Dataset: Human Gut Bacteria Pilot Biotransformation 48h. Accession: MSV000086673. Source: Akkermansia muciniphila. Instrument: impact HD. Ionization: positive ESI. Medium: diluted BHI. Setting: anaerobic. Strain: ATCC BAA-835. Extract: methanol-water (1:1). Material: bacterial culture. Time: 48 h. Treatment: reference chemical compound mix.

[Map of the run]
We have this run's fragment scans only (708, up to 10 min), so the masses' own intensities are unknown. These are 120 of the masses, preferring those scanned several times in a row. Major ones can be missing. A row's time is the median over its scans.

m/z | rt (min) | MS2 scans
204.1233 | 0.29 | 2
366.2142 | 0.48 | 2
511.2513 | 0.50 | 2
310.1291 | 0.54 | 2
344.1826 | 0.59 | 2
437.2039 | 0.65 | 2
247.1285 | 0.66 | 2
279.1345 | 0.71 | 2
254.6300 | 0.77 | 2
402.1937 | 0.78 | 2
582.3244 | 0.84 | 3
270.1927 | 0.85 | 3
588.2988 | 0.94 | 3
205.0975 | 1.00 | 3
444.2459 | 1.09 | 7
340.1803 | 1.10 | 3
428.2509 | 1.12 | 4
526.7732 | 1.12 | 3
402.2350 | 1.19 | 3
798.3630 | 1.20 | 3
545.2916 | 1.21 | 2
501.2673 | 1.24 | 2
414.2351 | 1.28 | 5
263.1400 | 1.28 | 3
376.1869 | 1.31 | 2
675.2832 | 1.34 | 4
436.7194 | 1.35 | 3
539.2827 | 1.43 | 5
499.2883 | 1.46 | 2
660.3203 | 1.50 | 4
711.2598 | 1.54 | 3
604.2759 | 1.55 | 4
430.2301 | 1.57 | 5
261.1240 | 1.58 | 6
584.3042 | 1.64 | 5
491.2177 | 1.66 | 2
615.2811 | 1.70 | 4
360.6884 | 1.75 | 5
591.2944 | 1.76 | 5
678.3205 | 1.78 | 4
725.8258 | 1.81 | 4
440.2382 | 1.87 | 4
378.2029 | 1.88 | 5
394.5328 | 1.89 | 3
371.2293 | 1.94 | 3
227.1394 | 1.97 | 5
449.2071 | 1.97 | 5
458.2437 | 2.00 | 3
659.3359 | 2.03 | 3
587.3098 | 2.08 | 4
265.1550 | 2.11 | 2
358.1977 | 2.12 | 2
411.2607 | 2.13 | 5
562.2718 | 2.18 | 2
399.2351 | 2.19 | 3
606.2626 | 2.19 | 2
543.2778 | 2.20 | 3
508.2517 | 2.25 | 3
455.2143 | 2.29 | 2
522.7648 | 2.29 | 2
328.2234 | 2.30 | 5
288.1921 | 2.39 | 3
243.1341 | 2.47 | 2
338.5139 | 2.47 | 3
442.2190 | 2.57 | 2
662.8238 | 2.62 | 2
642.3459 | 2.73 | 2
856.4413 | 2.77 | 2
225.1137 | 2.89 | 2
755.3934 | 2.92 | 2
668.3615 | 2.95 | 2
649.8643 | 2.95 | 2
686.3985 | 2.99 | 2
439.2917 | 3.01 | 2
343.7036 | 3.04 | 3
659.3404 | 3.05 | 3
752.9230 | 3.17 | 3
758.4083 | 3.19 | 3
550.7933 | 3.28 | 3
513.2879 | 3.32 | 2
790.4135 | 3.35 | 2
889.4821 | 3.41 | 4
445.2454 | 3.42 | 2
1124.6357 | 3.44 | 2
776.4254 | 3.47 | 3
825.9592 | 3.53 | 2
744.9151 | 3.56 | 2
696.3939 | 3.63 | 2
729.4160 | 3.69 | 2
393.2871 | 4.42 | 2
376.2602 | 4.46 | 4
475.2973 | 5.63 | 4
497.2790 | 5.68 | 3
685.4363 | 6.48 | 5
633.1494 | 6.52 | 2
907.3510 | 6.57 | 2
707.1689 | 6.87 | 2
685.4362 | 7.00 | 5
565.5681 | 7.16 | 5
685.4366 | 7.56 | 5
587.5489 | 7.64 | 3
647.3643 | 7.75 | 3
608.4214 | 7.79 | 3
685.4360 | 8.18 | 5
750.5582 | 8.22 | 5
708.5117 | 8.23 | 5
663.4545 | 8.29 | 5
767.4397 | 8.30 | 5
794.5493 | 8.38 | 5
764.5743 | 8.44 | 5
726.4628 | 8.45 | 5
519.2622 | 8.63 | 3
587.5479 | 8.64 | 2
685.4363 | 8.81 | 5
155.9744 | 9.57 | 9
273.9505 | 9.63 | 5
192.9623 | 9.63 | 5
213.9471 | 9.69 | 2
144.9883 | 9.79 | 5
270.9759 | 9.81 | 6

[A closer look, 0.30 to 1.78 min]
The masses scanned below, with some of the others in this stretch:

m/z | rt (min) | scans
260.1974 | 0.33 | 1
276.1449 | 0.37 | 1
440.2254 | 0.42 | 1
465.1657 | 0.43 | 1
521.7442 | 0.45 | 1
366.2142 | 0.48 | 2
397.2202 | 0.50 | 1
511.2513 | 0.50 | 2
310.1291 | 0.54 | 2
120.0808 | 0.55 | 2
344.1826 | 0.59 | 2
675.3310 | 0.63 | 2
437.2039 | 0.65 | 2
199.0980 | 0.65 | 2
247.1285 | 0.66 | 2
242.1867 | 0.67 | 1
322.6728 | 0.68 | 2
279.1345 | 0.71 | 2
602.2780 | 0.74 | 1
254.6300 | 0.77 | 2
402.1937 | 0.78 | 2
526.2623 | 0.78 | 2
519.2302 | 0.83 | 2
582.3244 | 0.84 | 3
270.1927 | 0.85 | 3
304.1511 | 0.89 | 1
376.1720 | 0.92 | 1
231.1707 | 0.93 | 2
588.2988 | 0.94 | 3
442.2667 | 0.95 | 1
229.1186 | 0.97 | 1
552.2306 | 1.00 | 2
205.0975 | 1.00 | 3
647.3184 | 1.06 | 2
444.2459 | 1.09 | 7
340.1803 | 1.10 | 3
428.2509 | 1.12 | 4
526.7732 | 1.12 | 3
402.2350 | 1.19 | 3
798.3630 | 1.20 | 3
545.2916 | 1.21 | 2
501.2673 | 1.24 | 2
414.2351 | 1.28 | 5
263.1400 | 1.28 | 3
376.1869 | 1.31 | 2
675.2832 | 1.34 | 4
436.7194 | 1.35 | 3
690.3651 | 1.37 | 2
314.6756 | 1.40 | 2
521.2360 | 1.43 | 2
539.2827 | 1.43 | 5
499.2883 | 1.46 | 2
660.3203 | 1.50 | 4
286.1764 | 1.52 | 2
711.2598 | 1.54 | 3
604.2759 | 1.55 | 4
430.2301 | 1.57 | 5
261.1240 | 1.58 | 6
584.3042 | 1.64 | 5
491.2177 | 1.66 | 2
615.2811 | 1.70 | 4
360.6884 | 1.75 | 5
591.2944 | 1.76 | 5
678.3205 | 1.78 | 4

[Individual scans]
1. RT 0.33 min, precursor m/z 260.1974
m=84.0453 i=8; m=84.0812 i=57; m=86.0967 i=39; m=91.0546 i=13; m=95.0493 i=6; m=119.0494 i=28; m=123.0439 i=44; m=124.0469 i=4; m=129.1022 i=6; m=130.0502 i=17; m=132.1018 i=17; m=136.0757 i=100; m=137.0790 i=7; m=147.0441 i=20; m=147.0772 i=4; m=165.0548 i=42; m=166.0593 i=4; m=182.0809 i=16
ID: Tentatively Lysyl-Isoleucine, CCC(C)C(NC(=O)C(N)CCCCN)C(=O)O or a related isomer (C12H25N3O3, [M+H]+).
Peaks:
84.0453: C4H6NO+ loss of C8H20N2O2
84.0812: C5H10N+ loss of C7H16N2O3
86.0967: C5H12N+ loss of C7H14N2O3
91.0546: C7H7+
95.0493: C6H7O+
119.0494: C8H7O+
123.0439: C7H7O2+
130.0502: C5H8NO3+ loss of C7H18N2
132.1018: C6H14NO2+ loss of C6H12N2O
136.0757: C8H10NO+
147.0772: C5H11N2O3+ loss of C7H15N

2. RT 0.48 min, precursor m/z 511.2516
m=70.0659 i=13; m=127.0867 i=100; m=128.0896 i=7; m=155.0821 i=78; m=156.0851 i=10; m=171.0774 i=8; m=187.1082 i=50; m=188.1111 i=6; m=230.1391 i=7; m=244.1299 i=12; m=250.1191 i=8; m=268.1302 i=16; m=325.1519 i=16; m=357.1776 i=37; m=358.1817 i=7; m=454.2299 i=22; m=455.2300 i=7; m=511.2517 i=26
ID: Tentatively CC(NC(=O)C1CCCN1C(=O)CNC(=O)C1CC(O)CN1C(=O)C1CCCN1C(=O)CN)C(=O)O or a related isomer (C22H34N6O8, [M+H]+). Likely class: Polypeptides.
Peaks:
70.0659: C4H8N+
127.0867: C6H11N2O+
155.0821: C7H11N2O2+
171.0774: C7H11N2O3+
187.1082: C8H15N2O3+
230.1391: C11H20NO4+
244.1299: C10H18N3O4+
250.1191: C12H16N3O3+
268.1302: C12H18N3O4+
325.1519: C14H21N4O5+ loss of C8H14N2O3
357.1776: C15H25N4O6+ loss of C7H10N2O2
454.2299: C20H32N5O7+ loss of C2H3NO
511.2517: C22H35N6O8+ (precursor)

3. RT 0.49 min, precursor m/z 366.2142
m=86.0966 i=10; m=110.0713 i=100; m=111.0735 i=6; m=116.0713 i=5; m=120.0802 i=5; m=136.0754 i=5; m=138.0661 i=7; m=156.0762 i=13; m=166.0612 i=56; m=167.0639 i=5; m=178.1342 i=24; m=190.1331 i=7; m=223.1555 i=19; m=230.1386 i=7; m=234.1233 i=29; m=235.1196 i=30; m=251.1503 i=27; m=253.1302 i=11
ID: Tentatively CCC(C)C(N)C(=O)NC(Cc1cnc[nH]1)C(=O)N1CCCC1C(=O)O or a related isomer (C17H27N5O4, [M+H]+).
Peaks:
86.0966: C5H12N+
110.0713: C5H8N3+
116.0713: C5H10NO2+
120.0802: C8H10N+
136.0754: C8H10NO+
138.0661: C6H8N3O+
156.0762: C6H10N3O2+
166.0612: C7H8N3O2+
178.1342: C10H16N3+ loss of C7H12N2O4
190.1331: C11H16N3+ loss of C6H12N2O4
223.1555: C11H19N4O+ loss of C6H9NO3
230.1386: C11H20NO4+ loss of C6H8N4
234.1233: C12H16N3O2+ loss of C5H12N2O2
235.1196: C11H15N4O2+ loss of C6H13NO2
251.1503: C12H19N4O2+ loss of C5H9NO2
253.1302: C11H17N4O3+ loss of C6H11NO

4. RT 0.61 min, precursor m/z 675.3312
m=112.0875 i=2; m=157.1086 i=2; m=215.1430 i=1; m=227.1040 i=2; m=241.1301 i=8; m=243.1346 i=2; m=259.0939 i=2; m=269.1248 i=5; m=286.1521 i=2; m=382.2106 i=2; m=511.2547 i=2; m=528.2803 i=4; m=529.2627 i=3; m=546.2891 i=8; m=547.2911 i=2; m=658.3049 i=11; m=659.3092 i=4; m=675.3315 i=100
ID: C27H47N8O12+; most likely C27H46N8O12 as [M+H]+. No structure assigned. Likely class: Polypeptides.
Ranked candidates for C27H46N8O12 [M+H]+:
CC(C)CC(NC(=O)C(CCC(=O)O)NC(=O)C(N)CCCN=C(N)N)C(=O)NC(CCC(=O)O)C(=O)NC(CCC(=O)O)C(=O)O, p=16%
CCC(C)C(NC(=O)C(CCC(=O)O)NC(=O)C(N)CCCNC(=N)N)C(=O)NC(CCC(=O)O)C(=O)NC(CCC(=O)O)C(=O)O (in silico), p=5%
other, p=79%
Peaks:
112.0875: C5H10N3+
157.1086: C6H13N4O+
215.1430: C15H19O+
227.1040: C11H11N6+
241.1301: C10H17N4O3+
259.0939: C11H11N6O2+
269.1248: C11H17N4O4+
286.1521: C11H20N5O4+
382.2106: C19H30N2O6+•
529.2627: C22H37N6O9+ loss of C5H10N2O3
546.2891: C22H40N7O9+ loss of C5H7NO3
658.3049: C27H44N7O12+ loss of NH3
675.3315: C27H47N8O12+ (precursor)

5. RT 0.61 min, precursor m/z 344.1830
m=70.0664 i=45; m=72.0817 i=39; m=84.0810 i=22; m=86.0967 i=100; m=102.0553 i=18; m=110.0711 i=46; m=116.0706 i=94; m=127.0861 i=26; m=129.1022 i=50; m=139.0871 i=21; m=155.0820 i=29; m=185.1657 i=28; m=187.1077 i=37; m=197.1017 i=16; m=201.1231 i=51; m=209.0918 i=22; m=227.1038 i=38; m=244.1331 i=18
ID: C15H26N3O6+; most likely C15H25N3O6 as [M+H]+. No structure assigned. A better scan would help confirm this.
Ranked candidates for C15H25N3O6 [M+H]+:
Pro-Glu-Val, CC(C)C(NC(=O)C(CCC(=O)O)NC(=O)C1CCCN1)C(=O)O, p=18%
other, p=82%
Peaks:
72.0817: C4H10N+
84.0810: C5H10N+
86.0967: C5H12N+
102.0553: C4H8NO2+
110.0711: C5H8N3+
116.0706: C5H10NO2+
127.0861: C6H11N2O+
139.0871: C7H11N2O+
155.0820: C7H11N2O2+ loss of C8H15NO4
185.1657: C10H21N2O+ loss of C5H5NO5
187.1077: C8H15N2O3+ loss of C7H11NO3
197.1017: C7H17O6+ loss of C8H9N3
201.1231: C9H17N2O3+ loss of C6H9NO3
209.0918: C10H13N2O3+ loss of C5H13NO3
227.1038: C10H15N2O4+ loss of C5H11NO2

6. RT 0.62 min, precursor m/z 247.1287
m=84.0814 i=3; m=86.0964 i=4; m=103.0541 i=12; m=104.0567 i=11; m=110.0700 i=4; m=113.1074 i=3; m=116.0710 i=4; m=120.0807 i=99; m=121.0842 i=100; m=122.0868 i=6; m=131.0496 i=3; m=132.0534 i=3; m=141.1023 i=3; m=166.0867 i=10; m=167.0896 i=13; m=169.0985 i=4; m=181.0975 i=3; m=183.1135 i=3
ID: Ion formula probably C10H19N2O5+.

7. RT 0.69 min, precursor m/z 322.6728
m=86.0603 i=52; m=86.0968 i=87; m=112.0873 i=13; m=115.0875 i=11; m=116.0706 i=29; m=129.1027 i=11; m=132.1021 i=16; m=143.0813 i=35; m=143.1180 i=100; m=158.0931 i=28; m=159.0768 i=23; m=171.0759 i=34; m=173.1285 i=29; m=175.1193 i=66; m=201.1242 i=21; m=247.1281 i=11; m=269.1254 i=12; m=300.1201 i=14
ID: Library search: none. No formula scored well. By mass alone: 116.0706 C5H10NO2+, 112.0873 C5H10N3+, 86.0968 C5H12N+, 86.0603 C4H8NO+.

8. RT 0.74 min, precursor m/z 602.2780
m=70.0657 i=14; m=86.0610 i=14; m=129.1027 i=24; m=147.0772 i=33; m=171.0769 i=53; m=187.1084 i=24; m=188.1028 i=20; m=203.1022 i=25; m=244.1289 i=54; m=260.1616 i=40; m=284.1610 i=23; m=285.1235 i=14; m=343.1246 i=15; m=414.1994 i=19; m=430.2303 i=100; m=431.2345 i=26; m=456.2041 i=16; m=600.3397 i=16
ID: C24H40N7O11+; most likely C24H39N7O11 as [M+H]+. No structure assigned. Likely class: Carboxylic acids and derivatives.
Peaks:
70.0657: C4H8N+
86.0610: C4H8NO+
147.0772: C5H11N2O3+
171.0769: C7H11N2O3+
187.1084: C8H15N2O3+
188.1028: C7H14N3O3+
203.1022: C8H15N2O4+
244.1289: C10H18N3O4+
284.1610: C13H22N3O4+
285.1235: C16H17N2O3+
414.1994: C17H28N5O7+ loss of C7H12N2O4
430.2303: C18H32N5O7+ loss of C6H8N2O4
456.2041: C14H30N7O10+ loss of C10H10O

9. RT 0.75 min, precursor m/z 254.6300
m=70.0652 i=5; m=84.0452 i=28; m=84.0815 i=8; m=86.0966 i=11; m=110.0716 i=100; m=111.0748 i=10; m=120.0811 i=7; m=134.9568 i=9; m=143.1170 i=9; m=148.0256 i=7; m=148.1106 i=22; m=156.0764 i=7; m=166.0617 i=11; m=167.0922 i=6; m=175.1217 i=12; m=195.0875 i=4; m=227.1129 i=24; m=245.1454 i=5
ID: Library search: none. No formula scored well.

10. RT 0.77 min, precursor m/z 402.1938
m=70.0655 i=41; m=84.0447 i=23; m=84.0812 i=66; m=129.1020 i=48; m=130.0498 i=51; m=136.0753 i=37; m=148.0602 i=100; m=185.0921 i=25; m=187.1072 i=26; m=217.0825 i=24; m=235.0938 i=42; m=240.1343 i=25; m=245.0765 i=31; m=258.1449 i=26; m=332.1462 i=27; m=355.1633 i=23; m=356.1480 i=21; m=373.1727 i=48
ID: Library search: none. No formula scored well. By mass alone: 136.0753 C8H10NO+, 130.0498 C5H8NO3+, 84.0812 C5H10N+, 84.0447 C4H6NO+, 70.0655 C4H8N+.

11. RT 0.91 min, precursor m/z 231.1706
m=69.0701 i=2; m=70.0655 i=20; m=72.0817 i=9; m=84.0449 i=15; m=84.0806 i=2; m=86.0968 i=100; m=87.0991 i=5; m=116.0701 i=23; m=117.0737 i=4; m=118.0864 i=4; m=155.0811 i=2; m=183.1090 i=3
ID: Tentatively H-Ile-Val-OH, CCC(C)C(N)C(=O)NC(C(=O)O)C(C)C or a related isomer (C11H22N2O3, [M+H]+). Likely class: Carboxylic acids and derivatives.
Ranked candidates for C11H22N2O3 [M+H]+:
H-Ile-Val-OH, CCC(C)C(N)C(=O)NC(C(=O)O)C(C)C, p=11%
Leucylvaline, CC(C)CC(N)C(=O)NC(C(=O)O)C(C)C, p=9%
other, p=80%
Peaks:
70.0655: C4H8N+ loss of C7H15NO3
72.0817: C4H10N+ loss of C7H13NO3
84.0449: C4H6NO+ loss of C7H17NO2
86.0968: C5H12N+ loss of C6H11NO3
116.0701: C5H10NO2+ loss of C6H13NO

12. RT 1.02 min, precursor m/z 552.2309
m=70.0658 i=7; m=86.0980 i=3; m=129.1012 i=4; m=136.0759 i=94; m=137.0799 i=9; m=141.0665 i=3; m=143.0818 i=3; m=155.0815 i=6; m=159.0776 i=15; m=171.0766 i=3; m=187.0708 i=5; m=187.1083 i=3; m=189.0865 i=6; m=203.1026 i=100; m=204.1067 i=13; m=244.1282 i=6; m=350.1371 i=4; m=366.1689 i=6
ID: Tentatively CC(NC(=O)C(N)CC(=O)O)C(=O)NC(Cc1ccc(O)cc1)C(=O)N1CCCC1C(=O)NC(CO)C(=O)O or a related isomer (C24H33N5O10, [M+H]+). Likely class: Polypeptides.
Peaks:
70.0658: C4H8N+
136.0759: C8H10NO+
155.0815: C7H11N2O2+
159.0776: C6H11N2O3+
187.0708: C7H11N2O4+
189.0865: C7H13N2O4+
203.1026: C8H15N2O4+

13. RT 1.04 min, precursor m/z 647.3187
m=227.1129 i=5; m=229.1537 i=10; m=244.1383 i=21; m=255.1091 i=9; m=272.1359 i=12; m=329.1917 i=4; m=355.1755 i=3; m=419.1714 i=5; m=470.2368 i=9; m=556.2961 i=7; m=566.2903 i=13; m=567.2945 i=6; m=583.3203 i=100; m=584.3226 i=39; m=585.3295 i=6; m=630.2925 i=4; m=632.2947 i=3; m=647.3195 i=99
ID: Ion formula probably C26H47N8O9S+.
Peaks:
227.1129: C8H19O7+
255.1091: C10H15N4O4+
272.1359: C10H18N5O4+
470.2368: C19H32N7O7+ loss of C7H15NO2S
583.3203: C25H43N8O8+ loss of CH4OS
630.2925: C26H44N7O9S+ loss of NH3
647.3195: C26H47N8O9S+ (precursor)

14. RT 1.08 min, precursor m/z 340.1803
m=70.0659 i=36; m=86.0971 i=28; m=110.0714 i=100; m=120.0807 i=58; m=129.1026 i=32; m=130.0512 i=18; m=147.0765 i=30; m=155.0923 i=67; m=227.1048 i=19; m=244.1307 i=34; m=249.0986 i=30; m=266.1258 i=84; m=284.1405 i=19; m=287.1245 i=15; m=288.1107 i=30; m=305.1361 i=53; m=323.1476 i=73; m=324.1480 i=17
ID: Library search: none. No formula scored well. By mass alone: 120.0807 C8H10N+, 110.0714 C5H8N3+.

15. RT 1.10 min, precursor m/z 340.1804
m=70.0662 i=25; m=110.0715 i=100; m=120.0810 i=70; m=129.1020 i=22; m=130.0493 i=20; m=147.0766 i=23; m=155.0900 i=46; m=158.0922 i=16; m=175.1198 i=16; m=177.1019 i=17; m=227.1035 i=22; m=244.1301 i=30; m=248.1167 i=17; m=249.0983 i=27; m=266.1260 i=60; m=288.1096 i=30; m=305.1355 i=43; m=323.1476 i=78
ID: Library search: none. No formula scored well. By mass alone: 158.0922 C6H12N3O2+, 120.0810 C8H10N+, 110.0715 C5H8N3+.

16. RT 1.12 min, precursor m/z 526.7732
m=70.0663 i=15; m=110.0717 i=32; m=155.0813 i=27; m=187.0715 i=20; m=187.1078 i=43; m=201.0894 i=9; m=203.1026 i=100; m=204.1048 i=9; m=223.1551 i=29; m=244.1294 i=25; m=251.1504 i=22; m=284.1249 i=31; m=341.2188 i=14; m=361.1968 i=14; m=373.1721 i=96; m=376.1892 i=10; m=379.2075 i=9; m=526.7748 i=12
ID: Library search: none. No formula scored well. By mass alone: 155.0813 C7H11N2O2+, 110.0717 C5H8N3+.

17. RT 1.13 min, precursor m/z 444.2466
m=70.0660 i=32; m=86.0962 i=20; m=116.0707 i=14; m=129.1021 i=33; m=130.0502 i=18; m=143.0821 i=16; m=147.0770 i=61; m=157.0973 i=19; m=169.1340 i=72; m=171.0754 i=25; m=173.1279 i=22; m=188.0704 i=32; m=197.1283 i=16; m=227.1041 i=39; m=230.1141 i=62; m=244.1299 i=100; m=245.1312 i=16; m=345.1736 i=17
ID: C19H34N5O7+; most likely C19H33N5O7 as [M+H]+. No structure assigned.
Peaks:
70.0660: C4H8N+
86.0962: C5H12N+
116.0707: C5H10NO2+
130.0502: C5H8NO3+
143.0821: C6H11N2O2+
147.0770: C5H11N2O3+
157.0973: C7H13N2O2+
169.1340: C9H17N2O+
171.0754: C5H9N5O2+•
173.1279: C8H17N2O2+
188.0704: C11H10NO2+
197.1283: C10H17N2O2+
230.1141: C9H16N3O4+
244.1299: C10H18N3O4+

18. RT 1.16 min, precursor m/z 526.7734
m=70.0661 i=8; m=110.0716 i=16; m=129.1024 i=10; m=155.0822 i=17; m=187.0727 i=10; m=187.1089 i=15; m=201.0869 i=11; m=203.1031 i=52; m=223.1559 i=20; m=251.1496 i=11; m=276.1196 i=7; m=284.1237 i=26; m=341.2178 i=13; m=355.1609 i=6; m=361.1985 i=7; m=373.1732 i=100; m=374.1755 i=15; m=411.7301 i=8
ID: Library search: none. No formula scored well. By mass alone: 110.0716 C5H8N3+.

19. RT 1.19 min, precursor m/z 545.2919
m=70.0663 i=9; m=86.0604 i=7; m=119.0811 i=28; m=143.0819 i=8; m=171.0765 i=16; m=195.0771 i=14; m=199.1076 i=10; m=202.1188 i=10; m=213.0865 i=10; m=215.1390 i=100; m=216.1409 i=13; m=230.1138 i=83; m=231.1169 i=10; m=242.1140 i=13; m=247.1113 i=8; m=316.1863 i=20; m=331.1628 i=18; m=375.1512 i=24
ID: C23H41N6O9+; most likely C23H40N6O9 as [M+H]+. No structure assigned.
Ranked candidates for C23H40N6O9 [M+H]+:
CC(C)C(NC(=O)C1CCCN1C(=O)C(NC(=O)C(CCC(N)=O)NC(=O)C(N)C(C)O)C(C)O)C(=O)O (in silico), p=12%
other, p=88%
Peaks:
86.0604: C4H8NO+
119.0811: C4H11N2O2+
143.0819: C6H11N2O2+
171.0765: C7H11N2O3+
195.0771: C9H11N2O3+
199.1076: C9H15N2O3+
202.1188: C8H16N3O3+
213.0865: C9H13N2O4+
215.1390: C10H19N2O3+
230.1138: C9H16N3O4+
242.1140: C10H16N3O4+
247.1113: C18H15O+
316.1863: C14H26N3O5+
331.1628: C15H25NO7+•
375.1512: C14H23N4O8+ loss of C9H18N2O

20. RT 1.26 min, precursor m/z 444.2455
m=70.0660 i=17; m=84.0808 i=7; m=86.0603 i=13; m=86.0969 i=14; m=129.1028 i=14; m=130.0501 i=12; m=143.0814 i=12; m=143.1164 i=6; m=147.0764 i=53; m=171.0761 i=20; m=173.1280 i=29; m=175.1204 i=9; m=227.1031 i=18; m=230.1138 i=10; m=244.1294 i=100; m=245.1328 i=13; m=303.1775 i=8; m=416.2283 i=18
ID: Ion formula probably C19H34N5O7+.
Peaks:
70.0660: C4H8N+
84.0808: C5H10N+
86.0603: C4H8NO+
86.0969: C5H12N+
130.0501: C5H8NO3+
143.0814: C6H11N2O2+
147.0764: C5H11N2O3+
171.0761: C7H11N2O3+
173.1280: C8H17N2O2+
227.1031: C10H15N2O4+
230.1138: C9H16N3O4+
244.1294: C10H18N3O4+
416.2283: C18H32N4O7+•

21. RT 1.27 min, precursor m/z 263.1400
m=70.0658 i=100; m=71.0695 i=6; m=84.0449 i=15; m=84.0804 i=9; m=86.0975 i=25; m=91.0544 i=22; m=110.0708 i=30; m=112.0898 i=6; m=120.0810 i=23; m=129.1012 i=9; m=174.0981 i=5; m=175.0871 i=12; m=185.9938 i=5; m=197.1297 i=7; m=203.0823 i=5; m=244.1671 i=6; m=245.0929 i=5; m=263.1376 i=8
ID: Ion formula probably C14H19N2O3+. A better scan would help confirm this.
Peaks:
70.0658: C4H8N+ loss of C10H11NO3
84.0449: C4H6NO+ loss of C10H13NO2
84.0804: C5H10N+ loss of C9H9NO3
86.0975: C5H12N+ loss of C9H7NO3
91.0544: C7H7+ loss of C7H12N2O3
120.0810: C8H10N+ loss of C6H9NO3
175.0871: C10H11N2O+ loss of C4H8O2
203.0823: C11H11N2O2+ loss of C3H8O
263.1376: C14H19N2O3+ (precursor)

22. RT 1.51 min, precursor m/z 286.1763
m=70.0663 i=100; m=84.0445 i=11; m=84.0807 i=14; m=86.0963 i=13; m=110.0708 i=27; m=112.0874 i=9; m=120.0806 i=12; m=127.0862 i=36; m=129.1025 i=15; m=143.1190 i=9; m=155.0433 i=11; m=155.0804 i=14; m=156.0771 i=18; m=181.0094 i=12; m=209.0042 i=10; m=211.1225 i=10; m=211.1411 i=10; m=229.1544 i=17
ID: C13H24N3O4+; most likely C13H23N3O4 as [M+H]+. No structure assigned. A better scan would help confirm this.
Ranked candidates for C13H23N3O4 [M+H]+:
Gly-Pro-Ile, CCC(C)C(NC(=O)C1CCCN1C(=O)CN)C(=O)O, p=22%
Gly-Pro-Leu, CC(C)CC(NC(=O)C1CCCN1C(=O)CN)C(=O)O, p=5%
other, p=73%
Peaks:
84.0445: C4H6NO+
84.0807: C5H10N+
86.0963: C5H12N+
110.0708: C5H8N3+ loss of C8H16O4
112.0874: C5H10N3+ loss of C8H14O4
120.0806: C8H10N+ loss of C5H14N2O4
127.0862: C6H11N2O+ loss of C7H13NO3
143.1190: C7H15N2O+ loss of C6H9NO3
156.0771: C6H10N3O2+ loss of C7H14O2
229.1544: C11H21N2O3+ loss of C2H3NO

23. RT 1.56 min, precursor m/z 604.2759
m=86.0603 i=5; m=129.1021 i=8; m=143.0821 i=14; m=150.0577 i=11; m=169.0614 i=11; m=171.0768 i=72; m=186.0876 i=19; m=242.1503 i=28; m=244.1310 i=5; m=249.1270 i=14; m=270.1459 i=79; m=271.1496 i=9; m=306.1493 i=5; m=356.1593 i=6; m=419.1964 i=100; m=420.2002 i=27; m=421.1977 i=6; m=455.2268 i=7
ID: C24H42N7O9S+; most likely C24H41N7O9S as [M+H]+. No structure assigned. Likely class: Carboxylic acids and derivatives.
Ranked candidates for C24H41N7O9S [M+H]+:
CSCCC(NC(=O)C(NC(=O)CNC(=O)C1CC(O)CN1C(=O)C(CCC(N)=O)NC(=O)CN)C(C)C)C(=O)O (in silico), p=19%
other, p=81%
Peaks:
86.0603: C4H8NO+
143.0821: C6H11N2O2+
150.0577: C5H12NO2S+
169.0614: C7H9N2O3+
171.0768: C7H11N2O3+
186.0876: C7H12N3O3+
242.1503: C11H20N3O3+
244.1310: C11H14N7+
356.1593: C11H26N5O6S+
419.1964: C17H31N4O6S+ loss of C7H11N3O3

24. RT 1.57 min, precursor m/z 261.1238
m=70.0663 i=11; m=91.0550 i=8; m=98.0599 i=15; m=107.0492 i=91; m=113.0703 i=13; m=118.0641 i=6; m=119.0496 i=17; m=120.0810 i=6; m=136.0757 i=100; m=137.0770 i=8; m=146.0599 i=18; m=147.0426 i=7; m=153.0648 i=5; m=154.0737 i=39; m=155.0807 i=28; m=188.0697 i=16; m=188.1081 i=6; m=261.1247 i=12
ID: Tentative: cyclo(tyrosyl-prolyl) (C14H16N2O3, [M+H]+), O=C1C(Cc2ccc(O)cc2)N=C(O)C2CCCN12, or a close isomer.
Peaks:
91.0550: C7H7+ loss of C7H10N2O3
98.0599: C5H8NO+ loss of C9H9NO2
107.0492: C7H7O+ loss of C7H10N2O2
113.0703: C5H9N2O+ loss of C9H8O2
119.0496: C8H7O+ loss of C6H10N2O2
136.0757: C8H10NO+ loss of C6H7NO2
154.0737: C7H10N2O2+•
155.0807: C7H11N2O2+ loss of C7H6O
188.1081: C12H14NO+ loss of C2H3NO2
261.1247: C14H17N2O3+ (precursor)

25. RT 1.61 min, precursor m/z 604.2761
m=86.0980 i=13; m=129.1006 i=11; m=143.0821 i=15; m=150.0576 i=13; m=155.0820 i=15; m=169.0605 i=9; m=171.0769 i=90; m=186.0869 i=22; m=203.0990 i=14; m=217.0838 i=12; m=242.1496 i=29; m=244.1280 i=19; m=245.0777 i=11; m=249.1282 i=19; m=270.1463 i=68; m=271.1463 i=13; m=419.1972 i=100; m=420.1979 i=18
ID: C24H42N7O9S+; most likely C24H41N7O9S as [M+H]+. No structure assigned.
Ranked candidates for C24H41N7O9S [M+H]+:
CSCCC(NC(=O)C(NC(=O)CNC(=O)C1CC(O)CN1C(=O)C(CCC(N)=O)NC(=O)CN)C(C)C)C(=O)O (in silico), p=19%
other, p=81%
Peaks:
143.0821: C6H11N2O2+
150.0576: C5H12NO2S+
155.0820: C7H11N2O2+
169.0605: C7H9N2O3+
171.0769: C7H11N2O3+
186.0869: C7H12N3O3+
217.0838: C9H9N6O+
242.1496: C11H20N3O3+
249.1282: C18H17O+
270.1463: C13H16N7+
271.1463: C11H21N5OS+•
419.1972: C17H31N4O6S+ loss of C7H11N3O3

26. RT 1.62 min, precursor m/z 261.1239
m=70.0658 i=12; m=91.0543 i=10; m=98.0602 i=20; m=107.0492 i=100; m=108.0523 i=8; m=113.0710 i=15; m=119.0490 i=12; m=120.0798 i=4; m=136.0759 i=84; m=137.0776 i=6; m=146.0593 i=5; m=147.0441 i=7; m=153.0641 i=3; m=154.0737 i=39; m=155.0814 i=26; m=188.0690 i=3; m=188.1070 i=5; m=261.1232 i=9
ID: [M+H]+, C14H16N2O3, O=C1C(Cc2ccc(O)cc2)N=C(O)C2CCCN12, cyclo(tyrosyl-prolyl) [level 2].
Peaks:
70.0658: C4H8N+ pyrrolinium (proline/pyrrolidine immonium)
91.0543: C7H7+ benzyl/tropylium
98.0602: C5H8NO+ loss of C9H9NO2
107.0492: C7H7O+ hydroxybenzyl
113.0710: C5H9N2O+ loss of C9H8O2
119.0490: C8H7O+ loss of C6H10N2O2
136.0759: C8H10NO+ tyrosine immonium
147.0441: C9H7O2+ loss of C5H10N2O
154.0737: C7H10N2O2+•
155.0814: C7H11N2O2+ (*C1N=C(O)C2CCCN2C1=O)
188.1070: C12H14NO+ loss of C2H3NO2
261.1232: C14H17N2O3+ (precursor)

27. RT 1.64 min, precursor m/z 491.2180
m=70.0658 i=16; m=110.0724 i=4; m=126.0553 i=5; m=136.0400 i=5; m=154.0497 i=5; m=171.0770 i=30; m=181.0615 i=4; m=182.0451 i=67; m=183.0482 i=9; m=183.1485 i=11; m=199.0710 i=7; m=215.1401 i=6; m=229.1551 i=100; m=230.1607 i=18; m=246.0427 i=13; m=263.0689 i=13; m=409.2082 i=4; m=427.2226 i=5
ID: C20H35N4O8S+; most likely C20H34N4O8S as [M+H]+. No structure assigned. Likely class: Polypeptides.
Peaks:
70.0658: C4H8N+
126.0553: C6H8NO2+
136.0400: C7H6NO2+
154.0497: C7H8NO3+
171.0770: C7H11N2O3+
181.0615: C8H9N2O3+
182.0451: C8H8NO4+
183.1485: C10H19N2O+
199.0710: C8H11N2O4+
215.1401: C10H19N2O3+
229.1551: C11H21N2O3+
263.0689: C15H9N3O2+•
409.2082: C19H29N4O6+

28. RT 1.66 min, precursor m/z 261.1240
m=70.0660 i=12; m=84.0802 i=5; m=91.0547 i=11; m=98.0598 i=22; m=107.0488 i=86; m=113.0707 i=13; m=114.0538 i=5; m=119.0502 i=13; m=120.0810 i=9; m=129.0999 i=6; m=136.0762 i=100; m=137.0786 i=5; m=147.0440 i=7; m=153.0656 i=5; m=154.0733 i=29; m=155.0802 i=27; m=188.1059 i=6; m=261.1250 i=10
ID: [M+H]+ of C14H16N2O3: cyclo(tyrosyl-prolyl), O=C1NC(Cc2ccc(O)cc2)C(=O)N2CCCC12, or an isomer much like it. Likely class: Carboxylic acids and derivatives.
Peaks:
70.0660: C4H8N+ loss of C10H9NO3
84.0802: C5H10N+ loss of C9H7NO3
91.0547: C7H7+ loss of C7H10N2O3
98.0598: C5H8NO+ loss of C9H9NO2
107.0488: C7H7O+ loss of C7H10N2O2
113.0707: C5H9N2O+ loss of C9H8O2
119.0502: C8H7O+ loss of C6H10N2O2
120.0810: C8H10N+ loss of C6H7NO3
136.0762: C8H10NO+ loss of C6H7NO2
147.0440: C9H7O2+ loss of C5H10N2O
153.0656: C7H9N2O2+ loss of C7H8O
154.0733: C7H10N2O2+•
261.1250: C14H17N2O3+ (precursor)

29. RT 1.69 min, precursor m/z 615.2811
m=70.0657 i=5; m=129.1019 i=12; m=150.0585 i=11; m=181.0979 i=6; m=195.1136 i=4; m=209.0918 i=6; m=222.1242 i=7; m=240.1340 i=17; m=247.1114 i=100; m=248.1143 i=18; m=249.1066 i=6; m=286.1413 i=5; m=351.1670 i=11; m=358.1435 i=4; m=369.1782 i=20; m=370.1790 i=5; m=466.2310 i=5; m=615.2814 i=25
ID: C26H43N6O9S+; most likely C26H42N6O9S as [M+H]+. No structure assigned. Likely class: Polypeptides.
Ranked candidates for C26H42N6O9S [M+H]+:
CSCCC(NC(=O)C1CCCN1C(=O)C(CCC(=O)O)NC(=O)C(CCCCN)NC(=O)C1CCC(=O)N1)C(=O)O (in silico), p=23%
other, p=77%
Peaks:
70.0657: C4H8N+
150.0585: C5H12NO2S+
181.0979: C9H13N2O2+
195.1136: C10H15N2O2+
209.0918: C10H13N2O3+
222.1242: C11H16N3O2+
240.1340: C11H18N3O3+
249.1066: C13H17N2OS+
351.1670: C16H23N4O5+
369.1782: C16H25N4O6+
466.2310: C21H32N5O7+ loss of C5H11NO2S
615.2814: C26H43N6O9S+ (precursor)

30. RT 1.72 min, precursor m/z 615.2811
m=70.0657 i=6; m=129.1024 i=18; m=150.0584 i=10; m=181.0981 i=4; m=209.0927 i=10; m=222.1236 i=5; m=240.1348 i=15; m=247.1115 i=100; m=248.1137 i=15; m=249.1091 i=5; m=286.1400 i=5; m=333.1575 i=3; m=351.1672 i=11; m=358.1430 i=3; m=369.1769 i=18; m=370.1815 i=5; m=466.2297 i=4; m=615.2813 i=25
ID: C26H43N6O9S+; most likely C26H42N6O9S as [M+H]+. No structure assigned. Likely class: Polypeptides.
Ranked candidates for C26H42N6O9S [M+H]+:
CSCCC(NC(=O)C1CCCN1C(=O)C(CCC(=O)O)NC(=O)C(CCCCN)NC(=O)C1CCC(=O)N1)C(=O)O (in silico), p=23%
other, p=77%
Peaks:
70.0657: C4H8N+
150.0584: C5H12NO2S+
181.0981: C9H13N2O2+
209.0927: C10H13N2O3+
222.1236: C11H16N3O2+
240.1348: C11H18N3O3+
286.1400: C12H20N3O5+
351.1672: C16H23N4O5+
369.1769: C16H25N4O6+
466.2297: C21H32N5O7+ loss of C5H11NO2S
615.2813: C26H43N6O9S+ (precursor)

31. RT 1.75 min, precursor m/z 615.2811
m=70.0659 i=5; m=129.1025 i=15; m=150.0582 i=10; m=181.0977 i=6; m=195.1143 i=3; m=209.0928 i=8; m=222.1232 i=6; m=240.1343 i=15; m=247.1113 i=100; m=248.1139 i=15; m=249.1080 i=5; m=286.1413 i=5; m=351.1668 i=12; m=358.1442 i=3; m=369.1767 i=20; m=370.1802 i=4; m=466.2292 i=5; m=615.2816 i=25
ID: C26H43N6O9S+; most likely C26H42N6O9S as [M+H]+. No structure assigned. Likely class: Polypeptides.
Ranked candidates for C26H42N6O9S [M+H]+:
CSCCC(NC(=O)C1CCCN1C(=O)C(CCC(=O)O)NC(=O)C(CCCCN)NC(=O)C1CCC(=O)N1)C(=O)O (in silico), p=23%
other, p=77%
Peaks:
70.0659: C4H8N+
150.0582: C5H12NO2S+
181.0977: C9H13N2O2+
209.0928: C10H13N2O3+
222.1232: C11H16N3O2+
240.1343: C11H18N3O3+
249.1080: C9H17N2O6+
351.1668: C16H23N4O5+
369.1767: C16H25N4O6+
466.2292: C21H32N5O7+ loss of C5H11NO2S
615.2816: C26H43N6O9S+ (precursor)

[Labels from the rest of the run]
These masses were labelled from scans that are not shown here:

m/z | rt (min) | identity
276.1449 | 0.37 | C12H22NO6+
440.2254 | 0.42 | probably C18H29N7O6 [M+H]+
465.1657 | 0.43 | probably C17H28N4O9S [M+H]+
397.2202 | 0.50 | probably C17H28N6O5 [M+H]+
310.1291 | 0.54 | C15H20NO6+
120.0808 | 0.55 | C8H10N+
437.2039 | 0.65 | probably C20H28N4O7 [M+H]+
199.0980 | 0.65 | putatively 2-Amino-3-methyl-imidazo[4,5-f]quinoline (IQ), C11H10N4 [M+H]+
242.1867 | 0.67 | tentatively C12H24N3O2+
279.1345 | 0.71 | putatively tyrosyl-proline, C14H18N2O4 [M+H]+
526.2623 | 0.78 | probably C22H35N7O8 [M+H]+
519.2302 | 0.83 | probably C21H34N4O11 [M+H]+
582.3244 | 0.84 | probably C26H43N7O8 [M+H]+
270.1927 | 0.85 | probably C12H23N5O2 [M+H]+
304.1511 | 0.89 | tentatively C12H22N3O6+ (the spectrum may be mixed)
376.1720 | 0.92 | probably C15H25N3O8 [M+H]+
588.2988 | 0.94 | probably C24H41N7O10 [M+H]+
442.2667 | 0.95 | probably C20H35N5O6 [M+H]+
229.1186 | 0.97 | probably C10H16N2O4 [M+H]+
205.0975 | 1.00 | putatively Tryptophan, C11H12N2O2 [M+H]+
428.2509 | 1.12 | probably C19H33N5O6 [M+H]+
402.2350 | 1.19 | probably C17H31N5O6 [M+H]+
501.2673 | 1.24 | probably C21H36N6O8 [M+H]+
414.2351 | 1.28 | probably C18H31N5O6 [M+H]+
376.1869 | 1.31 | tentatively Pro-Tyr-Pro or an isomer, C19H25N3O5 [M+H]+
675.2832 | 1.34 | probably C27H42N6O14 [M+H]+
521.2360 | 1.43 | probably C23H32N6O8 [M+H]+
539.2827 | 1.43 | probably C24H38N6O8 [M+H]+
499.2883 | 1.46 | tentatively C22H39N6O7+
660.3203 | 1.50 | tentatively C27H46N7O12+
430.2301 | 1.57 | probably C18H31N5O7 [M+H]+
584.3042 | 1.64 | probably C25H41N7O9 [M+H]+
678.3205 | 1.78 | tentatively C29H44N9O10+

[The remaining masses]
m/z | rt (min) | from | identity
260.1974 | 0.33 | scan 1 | tentatively Lysyl-Isoleucine or an isomer, C12H25N3O3 [M+H]+
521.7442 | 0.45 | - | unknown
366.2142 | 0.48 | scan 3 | tentatively CCC(C)C(N)C(=O)NC(Cc1cnc[nH]1)C(=O)N1CCCC1C(=O)O or an isomer, C17H27N5O4 [M+H]+
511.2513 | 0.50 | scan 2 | tentatively CC(NC(=O)C1CCCN1C(=O)CNC(=O)C1CC(O)CN1C(=O)C1CCCN1C(=O)CN)C(=O)O or an isomer, C22H34N6O8 [M+H]+
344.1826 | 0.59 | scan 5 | probably C15H25N3O6 [M+H]+
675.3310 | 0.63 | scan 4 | probably C27H46N8O12 [M+H]+
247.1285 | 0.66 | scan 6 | tentatively C10H19N2O5+
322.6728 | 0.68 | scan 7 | unknown
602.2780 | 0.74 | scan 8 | probably C24H39N7O11 [M+H]+
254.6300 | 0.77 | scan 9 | unknown
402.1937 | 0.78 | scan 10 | unknown
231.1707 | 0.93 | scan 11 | tentatively H-Ile-Val-OH or an isomer, C11H22N2O3 [M+H]+
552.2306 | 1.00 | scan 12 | tentatively CC(NC(=O)C(N)CC(=O)O)C(=O)NC(Cc1ccc(O)cc1)C(=O)N1CCCC1C(=O)NC(CO)C(=O)O or an isomer, C24H33N5O10 [M+H]+
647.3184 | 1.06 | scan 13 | tentatively C26H47N8O9S+
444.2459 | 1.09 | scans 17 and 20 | probably C19H33N5O7 [M+H]+
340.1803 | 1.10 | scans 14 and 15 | unknown
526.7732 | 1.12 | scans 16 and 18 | unknown
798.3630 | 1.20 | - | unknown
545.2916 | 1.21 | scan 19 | probably C23H40N6O9 [M+H]+
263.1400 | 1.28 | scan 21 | tentatively C14H19N2O3+
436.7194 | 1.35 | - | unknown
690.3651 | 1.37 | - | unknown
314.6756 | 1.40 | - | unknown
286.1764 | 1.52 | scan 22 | probably C13H23N3O4 [M+H]+
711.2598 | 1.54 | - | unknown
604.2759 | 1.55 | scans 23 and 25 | probably C24H41N7O9S [M+H]+
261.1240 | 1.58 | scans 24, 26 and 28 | putatively cyclo(tyrosyl-prolyl), C14H16N2O3 [M+H]+
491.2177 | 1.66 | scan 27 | probably C20H34N4O8S [M+H]+
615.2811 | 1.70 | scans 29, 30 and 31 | probably C26H42N6O9S [M+H]+
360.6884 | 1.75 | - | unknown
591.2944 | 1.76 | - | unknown